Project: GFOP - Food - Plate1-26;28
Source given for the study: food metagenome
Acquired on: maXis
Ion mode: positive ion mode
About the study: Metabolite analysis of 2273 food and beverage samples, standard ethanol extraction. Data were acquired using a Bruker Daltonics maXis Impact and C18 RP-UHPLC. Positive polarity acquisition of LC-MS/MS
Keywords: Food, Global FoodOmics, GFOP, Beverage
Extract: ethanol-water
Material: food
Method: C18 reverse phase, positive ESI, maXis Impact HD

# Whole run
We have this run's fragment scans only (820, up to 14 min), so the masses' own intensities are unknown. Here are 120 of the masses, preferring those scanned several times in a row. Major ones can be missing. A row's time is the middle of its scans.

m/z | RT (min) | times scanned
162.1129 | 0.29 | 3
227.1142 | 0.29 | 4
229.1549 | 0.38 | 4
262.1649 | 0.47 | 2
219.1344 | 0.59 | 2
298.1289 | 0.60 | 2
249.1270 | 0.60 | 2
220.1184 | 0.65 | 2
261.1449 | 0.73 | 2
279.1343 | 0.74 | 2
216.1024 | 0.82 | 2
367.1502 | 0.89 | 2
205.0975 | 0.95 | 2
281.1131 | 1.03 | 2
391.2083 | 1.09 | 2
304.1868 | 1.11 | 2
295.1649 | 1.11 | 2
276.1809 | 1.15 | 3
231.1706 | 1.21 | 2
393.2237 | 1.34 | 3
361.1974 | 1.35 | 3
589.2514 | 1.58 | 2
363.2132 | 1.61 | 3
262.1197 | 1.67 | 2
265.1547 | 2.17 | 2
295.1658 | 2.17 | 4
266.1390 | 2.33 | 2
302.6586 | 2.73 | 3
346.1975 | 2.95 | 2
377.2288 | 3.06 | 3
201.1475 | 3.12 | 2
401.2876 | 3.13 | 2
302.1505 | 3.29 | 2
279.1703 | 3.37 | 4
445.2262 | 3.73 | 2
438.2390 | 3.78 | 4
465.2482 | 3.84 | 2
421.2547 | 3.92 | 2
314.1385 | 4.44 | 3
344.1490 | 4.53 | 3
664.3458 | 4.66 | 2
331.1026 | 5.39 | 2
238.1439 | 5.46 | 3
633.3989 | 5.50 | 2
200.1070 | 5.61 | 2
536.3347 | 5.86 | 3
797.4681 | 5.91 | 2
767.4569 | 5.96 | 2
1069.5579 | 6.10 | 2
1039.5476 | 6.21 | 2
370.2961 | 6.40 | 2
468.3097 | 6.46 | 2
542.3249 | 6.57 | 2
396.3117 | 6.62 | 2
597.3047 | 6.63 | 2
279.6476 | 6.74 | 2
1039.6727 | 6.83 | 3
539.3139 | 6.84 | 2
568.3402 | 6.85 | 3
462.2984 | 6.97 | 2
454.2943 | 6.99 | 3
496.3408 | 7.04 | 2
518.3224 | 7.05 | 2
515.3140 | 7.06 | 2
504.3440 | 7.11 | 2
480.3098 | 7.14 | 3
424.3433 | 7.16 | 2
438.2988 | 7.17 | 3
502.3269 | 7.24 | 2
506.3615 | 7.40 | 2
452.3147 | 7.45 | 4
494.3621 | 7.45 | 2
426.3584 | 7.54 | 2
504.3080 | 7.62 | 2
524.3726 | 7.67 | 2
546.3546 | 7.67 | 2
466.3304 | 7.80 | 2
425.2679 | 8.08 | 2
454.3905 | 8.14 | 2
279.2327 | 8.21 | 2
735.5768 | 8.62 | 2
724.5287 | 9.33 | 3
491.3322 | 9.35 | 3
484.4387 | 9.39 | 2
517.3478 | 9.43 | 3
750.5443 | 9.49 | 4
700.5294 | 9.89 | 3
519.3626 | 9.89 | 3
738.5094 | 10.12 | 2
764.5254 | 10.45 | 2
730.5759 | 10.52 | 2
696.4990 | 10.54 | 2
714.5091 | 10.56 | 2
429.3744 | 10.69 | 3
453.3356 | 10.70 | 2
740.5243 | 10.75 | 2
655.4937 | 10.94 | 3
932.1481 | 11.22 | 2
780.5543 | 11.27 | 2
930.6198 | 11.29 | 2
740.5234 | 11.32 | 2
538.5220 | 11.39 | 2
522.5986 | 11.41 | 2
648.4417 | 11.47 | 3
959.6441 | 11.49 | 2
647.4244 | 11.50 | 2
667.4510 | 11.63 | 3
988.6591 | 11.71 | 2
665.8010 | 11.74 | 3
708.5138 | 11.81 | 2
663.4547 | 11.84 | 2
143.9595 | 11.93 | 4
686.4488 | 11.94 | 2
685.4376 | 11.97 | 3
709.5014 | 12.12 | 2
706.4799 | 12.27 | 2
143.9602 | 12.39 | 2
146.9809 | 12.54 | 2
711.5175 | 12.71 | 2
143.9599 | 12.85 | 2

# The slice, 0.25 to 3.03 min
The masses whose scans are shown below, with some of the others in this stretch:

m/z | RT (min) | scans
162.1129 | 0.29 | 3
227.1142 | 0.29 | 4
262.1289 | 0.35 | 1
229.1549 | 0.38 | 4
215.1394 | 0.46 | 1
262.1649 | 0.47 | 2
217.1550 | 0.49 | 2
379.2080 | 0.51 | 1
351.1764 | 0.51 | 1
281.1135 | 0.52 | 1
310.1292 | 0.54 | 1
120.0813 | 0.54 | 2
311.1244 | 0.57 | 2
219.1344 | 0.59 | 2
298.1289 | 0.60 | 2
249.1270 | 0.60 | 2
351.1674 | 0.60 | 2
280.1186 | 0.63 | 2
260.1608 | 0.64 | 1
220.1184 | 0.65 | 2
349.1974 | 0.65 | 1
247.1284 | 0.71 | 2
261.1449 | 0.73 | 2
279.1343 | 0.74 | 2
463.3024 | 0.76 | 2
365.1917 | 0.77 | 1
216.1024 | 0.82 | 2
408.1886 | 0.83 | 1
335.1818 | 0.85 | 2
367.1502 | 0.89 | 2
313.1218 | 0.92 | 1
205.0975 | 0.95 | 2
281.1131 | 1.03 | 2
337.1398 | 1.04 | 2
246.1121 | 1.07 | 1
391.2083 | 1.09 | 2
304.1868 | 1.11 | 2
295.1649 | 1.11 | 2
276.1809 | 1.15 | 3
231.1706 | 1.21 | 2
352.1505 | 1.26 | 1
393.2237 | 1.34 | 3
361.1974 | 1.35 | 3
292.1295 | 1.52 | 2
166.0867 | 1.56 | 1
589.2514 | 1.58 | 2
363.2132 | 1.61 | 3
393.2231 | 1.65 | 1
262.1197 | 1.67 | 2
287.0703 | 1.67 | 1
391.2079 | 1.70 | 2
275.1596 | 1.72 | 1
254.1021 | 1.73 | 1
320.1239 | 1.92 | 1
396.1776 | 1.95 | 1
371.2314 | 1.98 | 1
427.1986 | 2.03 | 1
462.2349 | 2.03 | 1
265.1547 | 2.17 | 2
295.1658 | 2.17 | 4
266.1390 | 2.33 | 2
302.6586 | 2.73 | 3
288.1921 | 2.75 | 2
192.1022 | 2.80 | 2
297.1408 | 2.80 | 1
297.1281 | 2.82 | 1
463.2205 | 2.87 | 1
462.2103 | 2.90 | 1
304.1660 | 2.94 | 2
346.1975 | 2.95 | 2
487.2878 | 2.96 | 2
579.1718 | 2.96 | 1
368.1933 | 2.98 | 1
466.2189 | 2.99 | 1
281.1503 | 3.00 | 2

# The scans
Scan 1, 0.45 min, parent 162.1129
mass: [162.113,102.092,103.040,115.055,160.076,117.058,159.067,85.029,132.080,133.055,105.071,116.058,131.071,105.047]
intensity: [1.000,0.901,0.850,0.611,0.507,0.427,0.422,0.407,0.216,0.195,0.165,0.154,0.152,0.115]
Ion formula C7H16NO3+; adduct and structure open.

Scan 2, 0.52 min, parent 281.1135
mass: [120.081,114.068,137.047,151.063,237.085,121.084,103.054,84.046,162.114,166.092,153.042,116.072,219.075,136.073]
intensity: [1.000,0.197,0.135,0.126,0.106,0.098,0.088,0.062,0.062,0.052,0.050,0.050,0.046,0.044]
Ion C13H17N2O5+, likely [M+H]+ of C13H16N2O5; structure open.
Assigned peaks: 151.063: C8H9NO2+•; 137.047: C7H7NO2+•; 120.081: C8H10N+; 103.054: C8H7+
Structure candidates for C13H16N2O5 [M+H]+, most likely first: 0.39 H-phe-asp-oh, NC(Cc1ccccc1)C(=O)NC(CC(=O)O)C(=O)O; 0.07 Asp-Phe, NC(CC(=O)O)C(=O)NC(Cc1ccccc1)C(=O)O; 0.54 not listed

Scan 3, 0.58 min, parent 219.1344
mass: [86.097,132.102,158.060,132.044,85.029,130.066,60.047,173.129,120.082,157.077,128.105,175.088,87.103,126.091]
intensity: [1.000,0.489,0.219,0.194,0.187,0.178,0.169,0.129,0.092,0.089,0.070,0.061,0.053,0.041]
Ion C9H19N2O4+, likely [M+H]+ of C9H18N2O4; structure open. Class: Carboxylic acids and derivatives. This scan alone may not settle the call.
Assigned peaks: 173.129: C8H17N2O2+ (CH2O2 lost); 132.102: C6H14NO2+ (C3H5NO2 lost); 130.066: C9H8N+; 126.091: C7H12NO+ (C2H7NO3 lost); 86.097: C5H12N+; 85.029: C4H5O2+
Structure candidates for C9H18N2O4 [M+H]+, most likely first: 0.17 Serylleucine, CC(C)CC(NC(=O)C(N)CO)C(=O)O; 0.05 Ser-Ile, CCC(C)C(NC(=O)C(N)CO)C(=O)O; 0.03 Leu-Ser, CC(C)CC(N)C(=O)NC(CO)C(=O)O; 0.75 not listed

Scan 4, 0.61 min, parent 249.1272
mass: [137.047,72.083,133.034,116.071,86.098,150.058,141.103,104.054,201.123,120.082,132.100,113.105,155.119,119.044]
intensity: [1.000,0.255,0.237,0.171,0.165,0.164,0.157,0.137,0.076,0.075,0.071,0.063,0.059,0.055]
By mass alone: 155.119 C8H15N2O+, 116.071 C5H10NO2+.

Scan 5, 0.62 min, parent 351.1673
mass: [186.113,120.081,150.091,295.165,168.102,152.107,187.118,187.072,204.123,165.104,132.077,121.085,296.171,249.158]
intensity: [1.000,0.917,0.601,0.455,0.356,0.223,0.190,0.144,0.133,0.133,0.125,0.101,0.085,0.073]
[M+H]+ of C16H22N4O5; probably Phe-Gln-Gly, NC(=O)CCC(NC(=O)C(N)Cc1ccccc1)C(=O)NCC(=O)O or a near isomer. This scan alone may not settle the call.
Assigned peaks: 295.165: C15H23N2O4+ (CN2O lost); 204.123: C9H18NO4+; 187.072: C7H11N2O4+; 186.113: C9H16NO3+; 168.102: C9H14NO2+; 152.107: C9H14NO+; 150.091: C9H12NO+; 132.077: C4H10N3O2+; 120.081: C8H10N+

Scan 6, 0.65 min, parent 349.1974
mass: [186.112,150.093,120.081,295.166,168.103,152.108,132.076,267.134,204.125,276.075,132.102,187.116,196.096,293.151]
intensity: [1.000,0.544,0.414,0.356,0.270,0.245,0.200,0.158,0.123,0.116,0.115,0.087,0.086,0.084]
Ion C15H29N2O7+, likely [M+H]+ of C15H28N2O7; structure open.
Assigned peaks: 295.166: C15H23N2O4+ (3 H2O lost); 267.134: C13H19N2O4+; 204.125: C12H16N2O+•; 186.112: C9H16NO3+; 168.103: C9H14NO2+; 152.108: C9H14NO+; 132.102: C6H14NO2+; 120.081: C8H10N+

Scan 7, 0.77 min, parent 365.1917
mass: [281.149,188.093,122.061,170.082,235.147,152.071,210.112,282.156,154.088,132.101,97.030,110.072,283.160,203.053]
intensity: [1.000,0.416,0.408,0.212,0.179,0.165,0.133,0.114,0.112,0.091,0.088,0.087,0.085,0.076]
Ion C15H29N2O8+, likely [M+H]+ of C15H28N2O8; structure open.
Assigned peaks: 282.156: C11H24NO7+ (C4H5NO lost); 203.053: C3H11N2O8+; 188.093: C8H14NO4+; 170.082: C8H12NO3+; 152.071: C8H10NO2+; 122.061: C7H8NO+
Structure candidates for C15H28N2O8 [M+H]+, most likely first: 0.08 CC(C)CC(NC(=O)C(C)NCC(=O)C(O)C(O)C(O)CO)C(=O)O (in silico); 0.04 CC(C)CC(NC(=O)C(C)NC(C=O)C(O)C(O)C(O)CO)C(=O)O (in silico); 0.88 not listed

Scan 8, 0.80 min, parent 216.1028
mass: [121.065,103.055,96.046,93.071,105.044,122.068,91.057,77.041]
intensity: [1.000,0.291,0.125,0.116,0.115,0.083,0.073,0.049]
Candidate ion formulas, none certain: C13H14NO2+, score 0.87. The first would be C13H13NO2 as [M+H]+. Under C13H14NO2+: fragments: 121.065 C8H9O+, 103.055 C8H7+.

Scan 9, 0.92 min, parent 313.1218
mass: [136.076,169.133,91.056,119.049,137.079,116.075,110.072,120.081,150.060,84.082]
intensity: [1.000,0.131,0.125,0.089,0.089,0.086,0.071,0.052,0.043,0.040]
[M+H]+ of C14H20N2O4S; a weak lead is Tyr-Met, CSCCC(NC(=O)C(N)Cc1ccc(O)cc1)C(=O)O or something close to it. Class: Carboxylic acids and derivatives.
Assigned peaks: 169.133: C9H17N2O+; 136.076: C8H10NO+; 120.081: C8H10N+; 119.049: C8H7O+; 84.082: C5H10N+

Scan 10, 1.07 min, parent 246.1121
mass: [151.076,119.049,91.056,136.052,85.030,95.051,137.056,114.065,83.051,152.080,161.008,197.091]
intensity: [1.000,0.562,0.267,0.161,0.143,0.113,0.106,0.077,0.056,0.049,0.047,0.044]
Ion formula probably C14H16NO3+.
Assigned peaks: 151.076: C9H11O2+ (C5H5NO lost); 136.052: C8H8O2+•; 119.049: C8H7O+

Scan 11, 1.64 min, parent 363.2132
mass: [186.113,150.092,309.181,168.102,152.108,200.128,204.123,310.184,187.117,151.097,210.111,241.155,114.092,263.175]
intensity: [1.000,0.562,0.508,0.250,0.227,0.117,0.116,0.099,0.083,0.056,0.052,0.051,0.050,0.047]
Ion C16H31N2O7+, likely [M+H]+ of C16H30N2O7; structure open.
Assigned peaks: 309.181: C16H25N2O4+ (3 H2O lost); 263.175: C15H23N2O2+; 241.155: C12H21N2O3+; 204.123: C9H18NO4+; 200.128: C10H18NO3+; 186.113: C9H16NO3+; 168.102: C9H14NO2+; 152.108: C9H14NO+; 150.092: C9H12NO+; 114.092: C6H12NO+

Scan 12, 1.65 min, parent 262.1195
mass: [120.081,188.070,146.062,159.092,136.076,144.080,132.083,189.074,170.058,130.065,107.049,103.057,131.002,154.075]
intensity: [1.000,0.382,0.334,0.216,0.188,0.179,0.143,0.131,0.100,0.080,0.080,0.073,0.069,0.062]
[M+H]+ of C13H15N3O3; probably Glycyl-tryptophan, NCC(=O)NC(Cc1c[nH]c2ccccc12)C(=O)O or a near isomer. Class: Carboxylic acids and derivatives.
Assigned peaks: 159.092: C10H11N2+; 144.080: C10H10N+; 136.076: C8H10NO+; 130.065: C9H8N+; 120.081: C8H10N+; 107.049: C7H7O+

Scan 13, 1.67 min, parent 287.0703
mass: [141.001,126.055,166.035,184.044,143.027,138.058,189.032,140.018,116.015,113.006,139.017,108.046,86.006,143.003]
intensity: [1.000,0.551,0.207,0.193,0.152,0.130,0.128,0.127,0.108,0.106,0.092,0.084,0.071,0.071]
Ion C11H15N2O5S+, likely [M+H]+ of C11H14N2O5S; structure open. Class: Carboxylic acids and derivatives.
Assigned peaks: 189.032: C6H9N2O3S+ (C5H6O2 lost); 184.044: C8H10NO2S+; 141.001: C6H5O2S+; 126.055: C6H8NO2+; 113.006: C5H5OS+; 86.006: C3H4NS+
Structure candidates for C11H14N2O5S [M+H]+, most likely first: 0.18 O=C(O)CNC(=O)C1CSC(c2ccc(CO)o2)N1 (in silico); 0.82 not listed

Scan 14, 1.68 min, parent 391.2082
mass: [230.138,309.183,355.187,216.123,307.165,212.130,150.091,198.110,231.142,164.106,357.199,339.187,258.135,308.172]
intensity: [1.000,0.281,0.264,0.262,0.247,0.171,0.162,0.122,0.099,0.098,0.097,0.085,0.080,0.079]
Ion C17H31N2O8+, likely [M+H]+ of C17H30N2O8; structure open.
Assigned peaks: 355.187: C17H27N2O6+ (2 H2O lost); 309.183: C16H25N2O4+; 308.172: C13H26NO7+ (C4H5NO lost); 307.165: C16H23N2O4+; 258.135: C12H20NO5+; 230.138: C11H20NO4+; 216.123: C10H18NO4+; 212.130: C11H18NO3+
Structure candidates for C17H30N2O8 [M+H]+, most likely first: 0.12 CC(C)CC(NCC(=O)C(O)C(O)C(O)CO)C(=O)N1CCCC1C(=O)O (in silico); 0.04 CCC(C)C(NCC(=O)C(O)C(O)C(O)CO)C(=O)N1CCCC1C(=O)O (in silico); 0.84 not listed

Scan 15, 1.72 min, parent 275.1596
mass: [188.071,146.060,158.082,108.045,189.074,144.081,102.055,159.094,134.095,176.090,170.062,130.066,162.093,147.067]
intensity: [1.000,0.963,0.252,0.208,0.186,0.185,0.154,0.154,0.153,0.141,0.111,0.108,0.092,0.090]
By mass alone: 158.082 C7H12NO3+, 144.081 C10H10N+, 130.066 C9H8N+, 102.055 C4H8NO2+.

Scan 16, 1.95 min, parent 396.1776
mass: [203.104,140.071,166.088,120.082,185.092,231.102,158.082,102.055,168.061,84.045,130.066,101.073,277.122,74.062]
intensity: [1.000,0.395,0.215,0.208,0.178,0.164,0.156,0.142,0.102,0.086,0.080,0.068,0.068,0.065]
[M+H]+ of C18H25N3O7; a weak lead is Thr-Glu-Phe, CC(O)C(N)C(=O)NC(CCC(=O)O)C(=O)NC(Cc1ccccc1)C(=O)O or something close to it.
Assigned peaks: 231.102: C14H15O3+; 203.104: C8H15N2O4+; 185.092: C8H13N2O3+; 166.088: C9H12NO2+; 158.082: C7H12NO3+; 140.071: C7H10NO2+; 130.066: C9H8N+; 120.082: C8H10N+; 102.055: C4H8NO2+; 84.045: C4H6NO+

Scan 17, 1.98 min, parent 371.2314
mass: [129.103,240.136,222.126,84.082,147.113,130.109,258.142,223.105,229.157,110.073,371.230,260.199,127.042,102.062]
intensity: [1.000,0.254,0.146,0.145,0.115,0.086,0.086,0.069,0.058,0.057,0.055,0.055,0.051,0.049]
Ion formula C17H31N4O5+; adduct and structure open.
Assigned peaks: 371.230: C17H31N4O5+ (precursor); 240.136: C11H18N3O3+; 223.105: C6H15N4O5+; 222.126: C13H18O3+•; 147.113: C6H15N2O2+; 129.103: C6H13N2O+; 84.082: C5H10N+

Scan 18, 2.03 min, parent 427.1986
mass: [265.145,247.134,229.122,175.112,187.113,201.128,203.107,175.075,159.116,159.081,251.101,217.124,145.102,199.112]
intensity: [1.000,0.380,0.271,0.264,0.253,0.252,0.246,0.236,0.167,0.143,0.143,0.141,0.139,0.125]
Ion formula C21H31O9+; adduct and structure open.
Assigned peaks: 265.145: C15H21O4+; 247.134: C15H19O3+; 229.122: C15H17O2+; 203.107: C13H15O2+; 201.128: C14H17O+; 199.112: C14H15O+; 187.113: C13H15O+; 175.112: C12H15O+; 159.116: C12H15+; 159.081: C11H11O+; 145.102: C11H13+

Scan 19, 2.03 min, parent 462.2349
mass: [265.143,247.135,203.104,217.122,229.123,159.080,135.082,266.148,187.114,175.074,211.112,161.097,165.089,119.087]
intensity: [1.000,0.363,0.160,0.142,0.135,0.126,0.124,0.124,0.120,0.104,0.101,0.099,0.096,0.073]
Ion formula C21H36NO10+; adduct and structure open.
Assigned peaks: 265.143: C15H21O4+; 247.135: C18H17N+•; 229.123: C15H17O2+; 217.122: C14H17O2+; 211.112: C15H15O+; 161.097: C11H13O+; 159.080: C11H11O+

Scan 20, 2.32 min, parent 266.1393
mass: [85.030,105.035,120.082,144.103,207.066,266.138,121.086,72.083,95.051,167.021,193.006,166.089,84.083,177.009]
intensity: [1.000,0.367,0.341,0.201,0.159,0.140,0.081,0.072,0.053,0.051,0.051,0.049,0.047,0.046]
Ion formula C14H20NO4+; adduct and structure open. This scan alone may not settle the call.

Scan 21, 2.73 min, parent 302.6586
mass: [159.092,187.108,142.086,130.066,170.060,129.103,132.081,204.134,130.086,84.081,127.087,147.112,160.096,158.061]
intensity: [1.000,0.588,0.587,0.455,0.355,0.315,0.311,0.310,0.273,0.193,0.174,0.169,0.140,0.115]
By mass alone: 84.081 C5H10N+.

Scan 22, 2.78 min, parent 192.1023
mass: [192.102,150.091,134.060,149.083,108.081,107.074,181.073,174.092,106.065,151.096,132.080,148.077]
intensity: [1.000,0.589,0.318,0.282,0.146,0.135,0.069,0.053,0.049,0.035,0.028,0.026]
Ion formula C11H14NO2+; adduct and structure open.
Assigned peaks: 192.102: C11H14NO2+ (precursor); 174.092: C11H12NO+ (H2O lost); 150.091: C9H12NO+ (C2H2O lost); 149.083: C9H11NO+•; 134.060: C8H8NO+ (C3H6O lost); 132.080: C9H10N+ (C2H4O2 lost); 108.081: C7H10N+ (C4H4O2 lost); 107.074: C7H9N+•; 106.065: C7H8N+ (C4H6O2 lost)

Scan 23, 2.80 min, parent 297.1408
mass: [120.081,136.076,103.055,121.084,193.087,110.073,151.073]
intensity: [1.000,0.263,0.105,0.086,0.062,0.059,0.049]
By mass alone: 120.081 C8H10N+, 103.055 C8H7+.

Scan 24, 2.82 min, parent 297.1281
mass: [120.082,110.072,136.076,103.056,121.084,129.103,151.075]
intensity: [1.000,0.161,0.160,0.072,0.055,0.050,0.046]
[M+H]+ of C14H20N2O3S; a weak lead is H-Phe-Met-OH, CSCCC(NC(=O)C(N)Cc1ccccc1)C(=O)O or something close to it. Class: Carboxylic acids and derivatives.
Assigned peaks: 151.075: C9H11O2+; 136.076: C8H10NO+; 129.103: C6H13N2O+; 120.082: C8H10N+

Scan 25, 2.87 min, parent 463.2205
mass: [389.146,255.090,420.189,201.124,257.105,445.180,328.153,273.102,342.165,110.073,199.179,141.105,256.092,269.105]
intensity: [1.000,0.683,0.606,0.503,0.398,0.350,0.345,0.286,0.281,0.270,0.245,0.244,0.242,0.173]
Not annotated.

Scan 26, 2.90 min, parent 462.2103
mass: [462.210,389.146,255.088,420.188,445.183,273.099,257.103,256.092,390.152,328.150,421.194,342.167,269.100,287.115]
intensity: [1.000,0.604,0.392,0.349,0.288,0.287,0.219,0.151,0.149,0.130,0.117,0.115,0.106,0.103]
Neutral losses: NH3 to 445.183. Candidate ion formulas, none certain: C20H36N3O5S2+, score 0.51; C19H32N3O10+, score 0.16. Under C20H36N3O5S2+: fragment formulas: 445.183 C20H33N2O5S2+, 420.188 C19H34NO5S2+, 389.146 C18H29O5S2+, 342.167 C16H28N3OS2+, 328.150 C18H22N3OS+, 287.115 C14H23O2S2+, 273.099 C13H21O2S2+, 257.103 C13H21OS2+, 255.088 C13H19OS2+.

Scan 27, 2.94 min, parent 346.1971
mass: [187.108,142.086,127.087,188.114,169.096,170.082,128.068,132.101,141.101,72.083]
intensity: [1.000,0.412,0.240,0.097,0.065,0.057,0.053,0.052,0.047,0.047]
[M+H]+ of C15H27N3O6; a weak lead is Asp-Val-Leu, CC(C)CC(NC(=O)C(NC(=O)C(N)CC(=O)O)C(C)C)C(=O)O or something close to it. Class: Polypeptides.
Assigned peaks: 187.108: C8H15N2O3+; 170.082: C8H12NO3+; 142.086: C7H12NO2+; 127.087: C6H11N2O+
Structure candidates for C15H27N3O6 [M+H]+, most likely first: 0.15 Asp-Val-Leu, CC(C)CC(NC(=O)C(NC(=O)C(N)CC(=O)O)C(C)C)C(=O)O; 0.08 Asp-Val-Ile, CCC(C)C(NC(=O)C(NC(=O)C(N)CC(=O)O)C(C)C)C(=O)O; 0.77 not listed

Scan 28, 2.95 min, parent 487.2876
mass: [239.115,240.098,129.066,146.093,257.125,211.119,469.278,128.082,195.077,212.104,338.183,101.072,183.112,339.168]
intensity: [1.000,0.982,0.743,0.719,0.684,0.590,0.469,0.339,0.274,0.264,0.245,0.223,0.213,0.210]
Ion C21H39N6O7+, likely [M+H]+ of C21H38N6O7; structure open.
Assigned peaks: 469.278: C21H37N6O6+ (H2O lost); 339.168: C15H23N4O5+; 338.183: C15H24N5O4+; 257.125: C10H17N4O4+; 240.098: C10H14N3O4+; 239.115: C10H15N4O3+; 212.104: C9H14N3O3+; 195.077: C9H11N2O3+; 146.093: C5H12N3O2+; 129.066: C5H9N2O2+; 128.082: C5H10N3O+; 101.072: C4H9N2O+
Structure candidates for C21H38N6O7 [M+H]+, most likely first: 0.13 CC(C)CC(NC(=O)C(NC(=O)C(CCC(N)=O)NC(=O)C(N)CCC(N)=O)C(C)C)C(=O)O (in silico); 0.05 CCC(C)C(NC(=O)C(NC(=O)C(CCC(N)=O)NC(=O)C(N)CCC(N)=O)C(C)C)C(=O)O (in silico); 0.82 not listed

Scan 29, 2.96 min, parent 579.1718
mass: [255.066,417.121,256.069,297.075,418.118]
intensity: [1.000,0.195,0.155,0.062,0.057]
Ion C27H31O14+, likely [M+H]+ of C27H30O14; structure open.
Assigned peaks: 417.121: C21H21O9+; 255.066: C15H11O4+

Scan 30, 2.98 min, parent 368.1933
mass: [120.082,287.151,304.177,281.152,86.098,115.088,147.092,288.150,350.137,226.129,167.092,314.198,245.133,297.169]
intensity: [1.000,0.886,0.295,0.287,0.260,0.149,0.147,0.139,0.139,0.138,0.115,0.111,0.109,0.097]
Neutral losses: CH2O2 + H2O to 304.177. By mass alone: 147.092 C9H11N2+, 120.082 C8H10N+, 115.088 C5H11N2O+. Candidate ion formulas, none certain: C16H26N5O5+, score 0.10.

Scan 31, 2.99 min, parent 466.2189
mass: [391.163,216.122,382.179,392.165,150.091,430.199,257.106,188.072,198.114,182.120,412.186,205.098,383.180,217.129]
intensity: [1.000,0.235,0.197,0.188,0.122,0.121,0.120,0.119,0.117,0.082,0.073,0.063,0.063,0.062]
Ion C22H32N3O8+, likely [M+H]+ of C22H31N3O8; structure open. Class: Carboxylic acids and derivatives. This scan alone may not settle the call.
Assigned peaks: 430.199: C22H28N3O6+ (2 H2O lost); 412.186: C22H26N3O5+ (3 H2O lost); 391.163: C20H25NO7+•; 257.106: C15H15NO3+•; 205.098: C11H13N2O2+; 198.114: C10H16NO3+; 188.072: C11H10NO2+; 150.091: C9H12NO+
Structure candidates for C22H31N3O8 [M+H]+, most likely first: 0.10 CC(C)C(NCC(=O)C(O)C(O)C(O)CO)C(=O)NC(Cc1c[nH]c2ccccc12)C(=O)O (in silico); 0.05 CC(C)C(NCC1(O)OC(CO)C(O)C1O)C(=O)NC(Cc1c[nH]c2ccccc12)C(=O)O (in silico); 0.85 not listed

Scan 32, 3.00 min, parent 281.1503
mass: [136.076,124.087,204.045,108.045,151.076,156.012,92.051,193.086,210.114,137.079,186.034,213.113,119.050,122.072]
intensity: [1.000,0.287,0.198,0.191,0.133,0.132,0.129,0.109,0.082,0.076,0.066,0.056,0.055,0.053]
Ion C14H21N2O4+, likely [M+H]+ of C14H20N2O4; structure open.
Assigned peaks: 213.113: C11H17O4+ (C3H4N2 lost); 210.114: C11H16NO3+ (C3H5NO lost); 193.086: C11H13O3+ (C3H8N2O lost); 151.076: C9H11O2+; 136.076: C8H10NO+; 119.050: C8H7O+; 108.045: C6H6NO+; 92.051: C6H6N+

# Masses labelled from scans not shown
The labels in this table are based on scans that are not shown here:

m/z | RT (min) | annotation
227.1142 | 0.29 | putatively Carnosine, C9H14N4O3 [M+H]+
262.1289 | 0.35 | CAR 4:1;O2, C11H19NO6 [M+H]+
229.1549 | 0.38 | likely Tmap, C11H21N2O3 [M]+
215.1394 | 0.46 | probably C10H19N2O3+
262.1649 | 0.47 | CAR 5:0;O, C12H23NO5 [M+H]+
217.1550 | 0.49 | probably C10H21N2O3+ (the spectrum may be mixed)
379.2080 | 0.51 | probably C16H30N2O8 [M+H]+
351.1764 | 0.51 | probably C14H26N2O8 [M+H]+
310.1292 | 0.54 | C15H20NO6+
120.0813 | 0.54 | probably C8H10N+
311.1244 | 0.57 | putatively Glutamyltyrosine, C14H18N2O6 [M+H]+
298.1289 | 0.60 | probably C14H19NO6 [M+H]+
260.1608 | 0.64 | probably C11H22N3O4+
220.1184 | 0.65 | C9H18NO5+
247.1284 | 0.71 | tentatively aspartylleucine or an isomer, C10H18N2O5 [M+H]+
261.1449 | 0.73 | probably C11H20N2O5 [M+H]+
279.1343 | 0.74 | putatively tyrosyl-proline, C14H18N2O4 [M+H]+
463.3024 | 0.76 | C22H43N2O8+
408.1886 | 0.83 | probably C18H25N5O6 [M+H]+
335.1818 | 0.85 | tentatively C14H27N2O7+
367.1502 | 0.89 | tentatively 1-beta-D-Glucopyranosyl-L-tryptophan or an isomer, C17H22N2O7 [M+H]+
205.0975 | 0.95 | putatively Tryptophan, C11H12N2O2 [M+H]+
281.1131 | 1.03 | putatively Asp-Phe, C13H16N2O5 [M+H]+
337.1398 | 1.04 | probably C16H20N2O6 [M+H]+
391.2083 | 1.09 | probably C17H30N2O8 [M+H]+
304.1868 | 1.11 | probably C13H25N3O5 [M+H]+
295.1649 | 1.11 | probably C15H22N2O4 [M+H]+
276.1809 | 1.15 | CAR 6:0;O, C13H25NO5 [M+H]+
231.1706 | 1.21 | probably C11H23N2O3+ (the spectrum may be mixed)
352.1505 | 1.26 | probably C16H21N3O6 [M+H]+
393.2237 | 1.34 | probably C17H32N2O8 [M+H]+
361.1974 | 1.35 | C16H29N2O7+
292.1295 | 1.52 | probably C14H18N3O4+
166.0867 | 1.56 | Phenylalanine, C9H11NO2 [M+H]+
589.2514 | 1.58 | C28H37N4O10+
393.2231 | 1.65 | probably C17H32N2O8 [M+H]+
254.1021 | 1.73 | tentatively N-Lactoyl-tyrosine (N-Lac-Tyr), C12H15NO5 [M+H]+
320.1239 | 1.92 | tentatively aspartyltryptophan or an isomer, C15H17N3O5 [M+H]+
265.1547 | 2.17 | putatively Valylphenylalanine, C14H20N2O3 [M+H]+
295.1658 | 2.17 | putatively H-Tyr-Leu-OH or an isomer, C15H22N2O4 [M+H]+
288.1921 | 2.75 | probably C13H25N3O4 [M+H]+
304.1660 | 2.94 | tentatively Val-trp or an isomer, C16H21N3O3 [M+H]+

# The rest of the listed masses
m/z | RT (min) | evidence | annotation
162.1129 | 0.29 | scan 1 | probably C7H16NO3+
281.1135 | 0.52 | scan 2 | probably C13H16N2O5 [M+H]+
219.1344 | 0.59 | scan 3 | probably C9H18N2O4 [M+H]+
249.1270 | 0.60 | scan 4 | unknown
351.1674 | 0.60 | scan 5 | likely Phe-Gln-Gly or an isomer, C16H22N4O5 [M+H]+
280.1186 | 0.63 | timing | probably [M+H-H2O]+ of the molecule that gives 298.1289 (C14H19NO6)
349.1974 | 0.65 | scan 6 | probably C15H28N2O7 [M+H]+
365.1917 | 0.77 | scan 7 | probably C15H28N2O8 [M+H]+
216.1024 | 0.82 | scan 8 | unknown
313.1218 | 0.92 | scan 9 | tentatively Tyr-Met or an isomer, C14H20N2O4S [M+H]+
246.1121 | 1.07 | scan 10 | tentatively C14H16NO3+
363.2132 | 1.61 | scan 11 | probably C16H30N2O7 [M+H]+
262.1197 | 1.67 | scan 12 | likely Glycyl-tryptophan or an isomer, C13H15N3O3 [M+H]+
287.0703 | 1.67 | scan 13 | probably C11H14N2O5S [M+H]+
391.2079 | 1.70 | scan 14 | probably C17H30N2O8 [M+H]+
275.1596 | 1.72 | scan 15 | unknown
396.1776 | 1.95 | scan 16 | tentatively Thr-Glu-Phe or an isomer, C18H25N3O7 [M+H]+
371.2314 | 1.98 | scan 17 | C17H31N4O5+
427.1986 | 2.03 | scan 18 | C21H31O9+
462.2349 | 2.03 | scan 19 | C21H36NO10+
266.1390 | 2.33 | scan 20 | probably C14H20NO4+
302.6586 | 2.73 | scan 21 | unknown
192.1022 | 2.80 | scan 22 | C11H14NO2+
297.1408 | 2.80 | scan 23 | unknown
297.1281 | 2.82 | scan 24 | tentatively H-Phe-Met-OH or an isomer, C14H20N2O3S [M+H]+
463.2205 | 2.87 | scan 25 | unknown
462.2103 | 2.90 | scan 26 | unknown
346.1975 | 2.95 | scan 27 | tentatively Asp-Val-Leu or an isomer, C15H27N3O6 [M+H]+
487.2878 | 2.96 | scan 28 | probably C21H38N6O7 [M+H]+
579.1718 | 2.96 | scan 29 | probably C27H30O14 [M+H]+
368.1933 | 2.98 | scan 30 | unknown
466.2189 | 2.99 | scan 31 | probably C22H31N3O8 [M+H]+
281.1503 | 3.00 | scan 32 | probably C14H20N2O4 [M+H]+

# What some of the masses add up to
- At 0.60 min, 2 masses probably come from one molecule, C14H19NO6: 298.1289 [M+H]+ and 280.1186 [M+H-H2O]+.